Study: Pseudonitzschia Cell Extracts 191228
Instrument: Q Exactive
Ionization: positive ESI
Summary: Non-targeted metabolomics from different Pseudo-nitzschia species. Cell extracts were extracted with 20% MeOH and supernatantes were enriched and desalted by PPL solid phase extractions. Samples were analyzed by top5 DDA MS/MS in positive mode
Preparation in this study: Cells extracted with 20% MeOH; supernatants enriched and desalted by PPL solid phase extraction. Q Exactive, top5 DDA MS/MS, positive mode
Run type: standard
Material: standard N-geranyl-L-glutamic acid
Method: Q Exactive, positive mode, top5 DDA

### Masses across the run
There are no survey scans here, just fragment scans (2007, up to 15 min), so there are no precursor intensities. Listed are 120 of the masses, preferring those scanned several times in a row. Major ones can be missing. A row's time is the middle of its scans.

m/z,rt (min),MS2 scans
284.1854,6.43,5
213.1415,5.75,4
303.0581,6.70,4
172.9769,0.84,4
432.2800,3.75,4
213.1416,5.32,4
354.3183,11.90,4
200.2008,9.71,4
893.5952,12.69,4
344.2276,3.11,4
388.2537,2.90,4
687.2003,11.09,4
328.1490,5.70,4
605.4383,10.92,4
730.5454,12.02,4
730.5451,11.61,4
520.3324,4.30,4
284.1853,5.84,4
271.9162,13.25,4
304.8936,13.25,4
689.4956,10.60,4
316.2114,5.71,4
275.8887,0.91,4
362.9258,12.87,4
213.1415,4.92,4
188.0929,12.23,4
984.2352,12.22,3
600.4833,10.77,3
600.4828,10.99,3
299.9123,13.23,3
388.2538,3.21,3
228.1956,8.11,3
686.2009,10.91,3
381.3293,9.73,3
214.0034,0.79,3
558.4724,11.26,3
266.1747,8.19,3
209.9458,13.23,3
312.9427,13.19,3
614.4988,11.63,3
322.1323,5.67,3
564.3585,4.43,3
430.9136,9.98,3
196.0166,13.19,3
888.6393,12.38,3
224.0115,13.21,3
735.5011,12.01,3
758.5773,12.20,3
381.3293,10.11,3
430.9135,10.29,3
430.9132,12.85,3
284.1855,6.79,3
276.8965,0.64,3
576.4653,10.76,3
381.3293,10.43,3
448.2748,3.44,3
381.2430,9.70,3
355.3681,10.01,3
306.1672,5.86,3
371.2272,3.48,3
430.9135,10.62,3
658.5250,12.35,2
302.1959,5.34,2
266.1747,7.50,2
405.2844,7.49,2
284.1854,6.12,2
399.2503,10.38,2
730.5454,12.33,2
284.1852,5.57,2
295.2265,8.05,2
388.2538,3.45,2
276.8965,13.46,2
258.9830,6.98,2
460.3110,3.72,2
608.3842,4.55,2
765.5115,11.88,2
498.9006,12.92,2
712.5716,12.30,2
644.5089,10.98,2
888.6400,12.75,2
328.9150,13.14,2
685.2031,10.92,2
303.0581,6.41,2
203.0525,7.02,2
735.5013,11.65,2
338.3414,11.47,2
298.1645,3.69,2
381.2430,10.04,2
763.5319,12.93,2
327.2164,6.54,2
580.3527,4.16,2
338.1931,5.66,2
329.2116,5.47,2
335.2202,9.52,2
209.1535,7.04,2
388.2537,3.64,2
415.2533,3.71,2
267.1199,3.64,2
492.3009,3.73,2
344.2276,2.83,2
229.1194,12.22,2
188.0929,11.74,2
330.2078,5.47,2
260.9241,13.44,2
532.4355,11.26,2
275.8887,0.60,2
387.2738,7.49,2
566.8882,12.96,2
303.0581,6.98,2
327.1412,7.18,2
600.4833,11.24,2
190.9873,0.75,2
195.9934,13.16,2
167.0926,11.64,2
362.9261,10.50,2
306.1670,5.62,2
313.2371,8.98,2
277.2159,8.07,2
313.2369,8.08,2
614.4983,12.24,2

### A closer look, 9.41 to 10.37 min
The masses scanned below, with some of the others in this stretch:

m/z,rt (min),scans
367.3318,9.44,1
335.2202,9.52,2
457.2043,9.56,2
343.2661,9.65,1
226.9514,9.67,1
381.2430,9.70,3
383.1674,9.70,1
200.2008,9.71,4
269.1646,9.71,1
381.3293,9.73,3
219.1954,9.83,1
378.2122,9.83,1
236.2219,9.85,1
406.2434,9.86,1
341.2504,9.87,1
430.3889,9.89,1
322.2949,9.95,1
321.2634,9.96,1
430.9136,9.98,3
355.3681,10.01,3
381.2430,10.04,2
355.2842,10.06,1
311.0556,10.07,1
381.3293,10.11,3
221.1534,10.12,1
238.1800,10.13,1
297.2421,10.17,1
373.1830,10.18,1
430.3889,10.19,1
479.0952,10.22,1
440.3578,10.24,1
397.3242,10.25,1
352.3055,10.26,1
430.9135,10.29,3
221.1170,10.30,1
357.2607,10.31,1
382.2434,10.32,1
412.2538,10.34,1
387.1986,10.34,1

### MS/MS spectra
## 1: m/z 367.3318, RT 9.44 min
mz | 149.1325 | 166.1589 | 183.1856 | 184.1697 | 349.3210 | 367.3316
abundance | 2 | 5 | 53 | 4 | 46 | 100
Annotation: Likely 1,13-diazacyclotetracosane-2,14-dione, O=C1CCCCCCCCCCNC(=O)CCCCCCCCCCN1 (C22H42N2O2, [M+H]+).
Peak formulas, by exact mass:
- 149.1325 = C11H17+
- 166.1589 = C11H20N+
- 183.1856 = C11H23N2+
- 184.1697 = C11H22NO+
- 367.3316 = C22H43N2O2+ (precursor)
Chance of each structure for C22H42N2O2 [M+H]+:
- 77% 1,13-diazacyclotetracosane-2,14-dione, O=C1CCCCCCCCCCNC(=O)CCCCCCCCCCN1
- 23% not listed

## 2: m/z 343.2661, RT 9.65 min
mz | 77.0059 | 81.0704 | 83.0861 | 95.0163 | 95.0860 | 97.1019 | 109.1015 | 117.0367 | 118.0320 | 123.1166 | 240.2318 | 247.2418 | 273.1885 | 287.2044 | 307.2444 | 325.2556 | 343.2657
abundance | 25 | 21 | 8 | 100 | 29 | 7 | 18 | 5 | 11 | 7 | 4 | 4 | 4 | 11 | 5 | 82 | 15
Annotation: Likely formula C20H38O2S ([M+H]+, ion C20H39O2S+).
Peak formulas, by exact mass:
- 77.0059 = C2H5OS+
- 81.0704 = C6H9+
- 83.0861 = C6H11+
- 95.0163 = C2H7O2S+
- 95.0860 = C7H11+
- 97.1019 = C7H13+
- 109.1015 = C8H13+
- 117.0367 = C5H9OS+
- 123.1166 = C9H15+
- 247.2418 = C18H31+
- 273.1885 = C15H29O2S+ (C5H10 lost)
- 287.2044 = C16H31O2S+ (C4H8 lost)
- 343.2657 = C20H39O2S+ (precursor)
Chance of each structure for C20H38O2S [M+H]+:
- 18% CCCCCC=CCC=CCCCCCCCCS(=O)CCO (in silico)
- 82% not listed

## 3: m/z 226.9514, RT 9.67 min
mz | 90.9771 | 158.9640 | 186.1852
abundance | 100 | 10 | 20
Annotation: Reads as salt cluster ion.

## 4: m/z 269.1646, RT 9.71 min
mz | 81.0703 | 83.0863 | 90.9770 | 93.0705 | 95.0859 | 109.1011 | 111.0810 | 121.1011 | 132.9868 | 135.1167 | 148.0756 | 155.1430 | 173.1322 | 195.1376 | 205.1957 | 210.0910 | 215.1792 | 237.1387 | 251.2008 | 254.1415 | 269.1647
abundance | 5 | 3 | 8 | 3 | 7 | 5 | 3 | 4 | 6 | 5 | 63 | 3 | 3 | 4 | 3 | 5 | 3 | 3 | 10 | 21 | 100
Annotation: Likely Michler`s ketone, CN(C)c1ccc(C(=O)c2ccc(N(C)C)cc2)cc1 (C17H20N2O, [M+H]+). Likely class: Benzene and substituted derivatives.
Peak formulas, by exact mass:
- 81.0703 = C6H9+
- 83.0863 = C6H11+
- 93.0705 = C7H9+
- 95.0859 = C7H11+
- 109.1011 = C8H13+
- 111.0810 = C7H11O+
- 121.1011 = C9H13+
- 135.1167 = C10H15+
- 148.0756 = C9H10NO+ (*C(=O)c1ccc(N(C)C)cc1)
- 173.1322 = C13H17+ (C4H4N2O lost)
- 210.0910 = C14H12NO+ (C3H9N lost)
- 237.1387 = C16H17N2+ (CH4O lost)
- 254.1415 = C16H18N2O+•
- 269.1647 = C17H21N2O+ (precursor)
Chance of each structure for C17H20N2O [M+H]+:
- 87% Michler`s ketone, CN(C)c1ccc(C(=O)c2ccc(N(C)C)cc2)cc1
- 13% not listed

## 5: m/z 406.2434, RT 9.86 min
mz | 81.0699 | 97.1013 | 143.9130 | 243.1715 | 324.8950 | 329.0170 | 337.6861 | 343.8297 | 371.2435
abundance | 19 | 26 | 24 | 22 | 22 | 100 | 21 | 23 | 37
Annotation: No formula scored well. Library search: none.

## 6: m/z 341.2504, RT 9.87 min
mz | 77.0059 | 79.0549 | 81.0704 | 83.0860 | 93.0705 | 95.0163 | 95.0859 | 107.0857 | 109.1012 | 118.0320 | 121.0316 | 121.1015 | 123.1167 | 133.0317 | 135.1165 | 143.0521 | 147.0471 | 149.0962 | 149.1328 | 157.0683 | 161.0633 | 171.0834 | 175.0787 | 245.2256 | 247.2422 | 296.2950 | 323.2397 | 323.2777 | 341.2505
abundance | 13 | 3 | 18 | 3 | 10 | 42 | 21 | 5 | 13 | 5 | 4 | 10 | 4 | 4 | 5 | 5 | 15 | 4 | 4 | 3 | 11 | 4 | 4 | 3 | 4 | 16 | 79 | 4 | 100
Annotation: Mass differences fit H2O to 323.2397. No formula scored well. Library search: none.

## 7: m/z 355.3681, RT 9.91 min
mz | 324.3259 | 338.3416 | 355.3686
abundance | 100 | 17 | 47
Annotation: Likely formula C22H46N2O ([M+H]+, ion C22H47N2O+).
Peak formulas, by exact mass:
- 324.3259 = C21H42NO+ (CH5N lost)
- 338.3416 = C22H44NO+ (NH3 lost)
- 355.3686 = C22H47N2O+ (precursor)
Chance of each structure for C22H46N2O [M+H]+:
- 16% N-[3-(methylamino)propyl]octadecanamide, CCCCCCCCCCCCCCCCCC(=O)NCCCNC
- 84% not listed

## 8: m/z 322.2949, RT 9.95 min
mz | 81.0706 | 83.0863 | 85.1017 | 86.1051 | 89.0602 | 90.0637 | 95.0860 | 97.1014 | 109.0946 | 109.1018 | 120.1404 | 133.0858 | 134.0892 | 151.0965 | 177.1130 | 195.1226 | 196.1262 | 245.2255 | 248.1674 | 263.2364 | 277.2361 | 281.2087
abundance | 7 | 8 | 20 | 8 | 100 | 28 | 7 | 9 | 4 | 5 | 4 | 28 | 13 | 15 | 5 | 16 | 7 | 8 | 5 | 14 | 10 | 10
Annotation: Ion formula probably C17H40NO4+. The call may need more than this one scan.
Peak formulas, by exact mass:
- 81.0706 = C6H9+
- 83.0863 = C6H11+
- 85.1017 = C6H13+
- 95.0860 = C7H11+
- 97.1014 = C7H13+
- 109.1018 = C8H13+
- 151.0965 = C6H15O4+
Chance of each structure for C17H36O4 [M+NH4]+:
- 26% 2-[2-(2-undecoxyethoxy)ethoxy]ethanol, CCCCCCCCCCCOCCOCCOCCO
- 7% 2-[2-[2-(8-methyldecoxy)ethoxy]ethoxy]ethanol, CCC(C)CCCCCCCOCCOCCOCCO
- 6% 2-[2-[2-(9-methyldecoxy)ethoxy]ethoxy]ethanol, CC(C)CCCCCCCCOCCOCCOCCO
- 3% 2-[2-[2-(4-methyldecoxy)ethoxy]ethoxy]ethanol, CCCCCCC(C)CCCOCCOCCOCCO
- 3% 2-[2-[2-(3-methyldecoxy)ethoxy]ethoxy]ethanol, CCCCCCCC(C)CCOCCOCCOCCO
- 55% not listed

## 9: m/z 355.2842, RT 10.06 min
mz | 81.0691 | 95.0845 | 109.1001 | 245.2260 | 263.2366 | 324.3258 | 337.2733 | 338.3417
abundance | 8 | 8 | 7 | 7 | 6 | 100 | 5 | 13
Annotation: Ion formula probably C21H39O4+. The call may need more than this one scan. Some main peaks are unassigned, so the spectrum may be mixed.

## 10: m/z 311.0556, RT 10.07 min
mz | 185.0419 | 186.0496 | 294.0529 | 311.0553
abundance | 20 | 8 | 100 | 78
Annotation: Formula candidates: C18H15OS2+, score 0.24. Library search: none.

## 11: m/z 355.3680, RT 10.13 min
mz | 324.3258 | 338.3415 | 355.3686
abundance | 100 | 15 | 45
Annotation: Likely formula C22H46N2O ([M+H]+, ion C22H47N2O+).
Peak formulas, by exact mass:
- 324.3258 = C21H42NO+ (CH5N lost)
- 338.3415 = C22H44NO+ (NH3 lost)
- 355.3686 = C22H47N2O+ (precursor)
Chance of each structure for C22H46N2O [M+H]+:
- 16% N-[3-(methylamino)propyl]octadecanamide, CCCCCCCCCCCCCCCCCC(=O)NCCCNC
- 84% not listed

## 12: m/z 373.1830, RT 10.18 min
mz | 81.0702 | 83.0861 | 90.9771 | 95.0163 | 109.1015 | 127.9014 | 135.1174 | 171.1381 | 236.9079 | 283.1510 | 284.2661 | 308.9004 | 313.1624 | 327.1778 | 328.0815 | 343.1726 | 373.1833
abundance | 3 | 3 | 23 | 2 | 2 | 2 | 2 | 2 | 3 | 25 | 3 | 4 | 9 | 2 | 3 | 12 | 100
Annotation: Likely formula C16H30O8 ([M+Na]+, ion C16H30NaO8+).

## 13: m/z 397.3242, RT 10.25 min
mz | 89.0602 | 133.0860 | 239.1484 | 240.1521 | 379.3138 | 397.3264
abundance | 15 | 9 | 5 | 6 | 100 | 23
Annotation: Mass differences fit H2O to 379.3138. No formula scored well. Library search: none.

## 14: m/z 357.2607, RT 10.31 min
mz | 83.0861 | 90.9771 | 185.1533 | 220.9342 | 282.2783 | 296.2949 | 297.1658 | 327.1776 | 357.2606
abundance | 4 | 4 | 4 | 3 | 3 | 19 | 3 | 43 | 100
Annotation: Composition C18H38NaO5+; not identified further. This ion alone may not settle the call.

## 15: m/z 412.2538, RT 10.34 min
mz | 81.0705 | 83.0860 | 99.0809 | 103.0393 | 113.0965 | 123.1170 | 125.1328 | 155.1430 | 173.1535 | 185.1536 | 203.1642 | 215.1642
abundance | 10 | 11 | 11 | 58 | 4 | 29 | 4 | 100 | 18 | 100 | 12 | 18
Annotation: Likely formula C18H34O9 ([M+NH4]+, ion C18H38NO9+).
Peak formulas, by exact mass:
- 81.0705 = C6H9+
- 83.0860 = C6H11+
- 99.0809 = C6H11O+
- 103.0393 = C4H7O3+
- 113.0965 = C7H13O+
- 123.1170 = C9H15+
- 125.1328 = C9H17+
- 155.1430 = C10H19O+
- 173.1535 = C10H21O2+
- 185.1536 = C11H21O2+
- 203.1642 = C11H23O3+
- 215.1642 = C12H23O3+

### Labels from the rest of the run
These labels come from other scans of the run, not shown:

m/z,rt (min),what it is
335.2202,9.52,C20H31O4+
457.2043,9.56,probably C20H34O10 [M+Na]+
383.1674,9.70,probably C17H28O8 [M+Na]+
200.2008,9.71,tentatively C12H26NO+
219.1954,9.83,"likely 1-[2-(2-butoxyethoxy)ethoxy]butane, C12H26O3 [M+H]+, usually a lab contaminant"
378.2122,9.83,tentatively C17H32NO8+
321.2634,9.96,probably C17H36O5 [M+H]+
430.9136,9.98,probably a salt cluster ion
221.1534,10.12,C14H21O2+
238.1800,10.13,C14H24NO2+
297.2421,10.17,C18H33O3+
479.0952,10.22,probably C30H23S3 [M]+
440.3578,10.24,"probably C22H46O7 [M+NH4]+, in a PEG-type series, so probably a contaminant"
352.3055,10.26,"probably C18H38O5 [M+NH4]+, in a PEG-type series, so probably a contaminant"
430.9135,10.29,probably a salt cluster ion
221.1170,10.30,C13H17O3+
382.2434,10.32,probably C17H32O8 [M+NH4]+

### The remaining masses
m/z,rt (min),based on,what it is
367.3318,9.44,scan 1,"likely 1,13-diazacyclotetracosane-2,14-dione, C22H42N2O2 [M+H]+, usually a lab contaminant"
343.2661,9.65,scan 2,probably C20H38O2S [M+H]+
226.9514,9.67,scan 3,probably a salt cluster ion
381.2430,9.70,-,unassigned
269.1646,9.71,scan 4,"likely Michler`s ketone, C17H20N2O [M+H]+, usually a lab contaminant"
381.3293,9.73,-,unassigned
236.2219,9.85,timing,"probably [M+NH4]+ of the molecule that gives 219.1954 (likely 1-[2-(2-butoxyethoxy)ethoxy]butane), usually a lab contaminant"
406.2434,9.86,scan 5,unassigned
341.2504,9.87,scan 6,unassigned
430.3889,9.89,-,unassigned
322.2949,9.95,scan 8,tentatively C17H40NO4+
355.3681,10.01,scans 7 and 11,probably C22H46N2O [M+H]+
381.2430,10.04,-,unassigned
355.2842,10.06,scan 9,tentatively C21H39O4+ (the spectrum may be mixed)
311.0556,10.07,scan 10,unassigned
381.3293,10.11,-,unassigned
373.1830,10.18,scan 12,probably C16H30O8 [M+Na]+
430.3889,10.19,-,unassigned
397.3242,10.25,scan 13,unassigned
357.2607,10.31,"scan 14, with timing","probably [M+Na]+ of the molecule that gives 352.3055 (C18H38O5), in a PEG-type series, so probably a contaminant"
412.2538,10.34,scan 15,probably C18H34O9 [M+NH4]+
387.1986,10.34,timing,probably [M+Na]+ of the molecule that gives 382.2434 (C17H32O8)

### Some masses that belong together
- At 9.83 min, 2 masses probably come from one molecule, likely 1-[2-(2-butoxyethoxy)ethoxy]butane (C12H26O3), usually a lab contaminant: 219.1954 [M+H]+ and 236.2219 [M+NH4]+.
- At 10.26 min, 2 masses probably come from one molecule, C18H38O5, in a PEG-type series, so probably a contaminant: 352.3055 [M+NH4]+ and 357.2607 [M+Na]+.
- At 10.32 min, 2 masses probably come from one molecule, C17H32O8: 382.2434 [M+NH4]+ and 387.1986 [M+Na]+.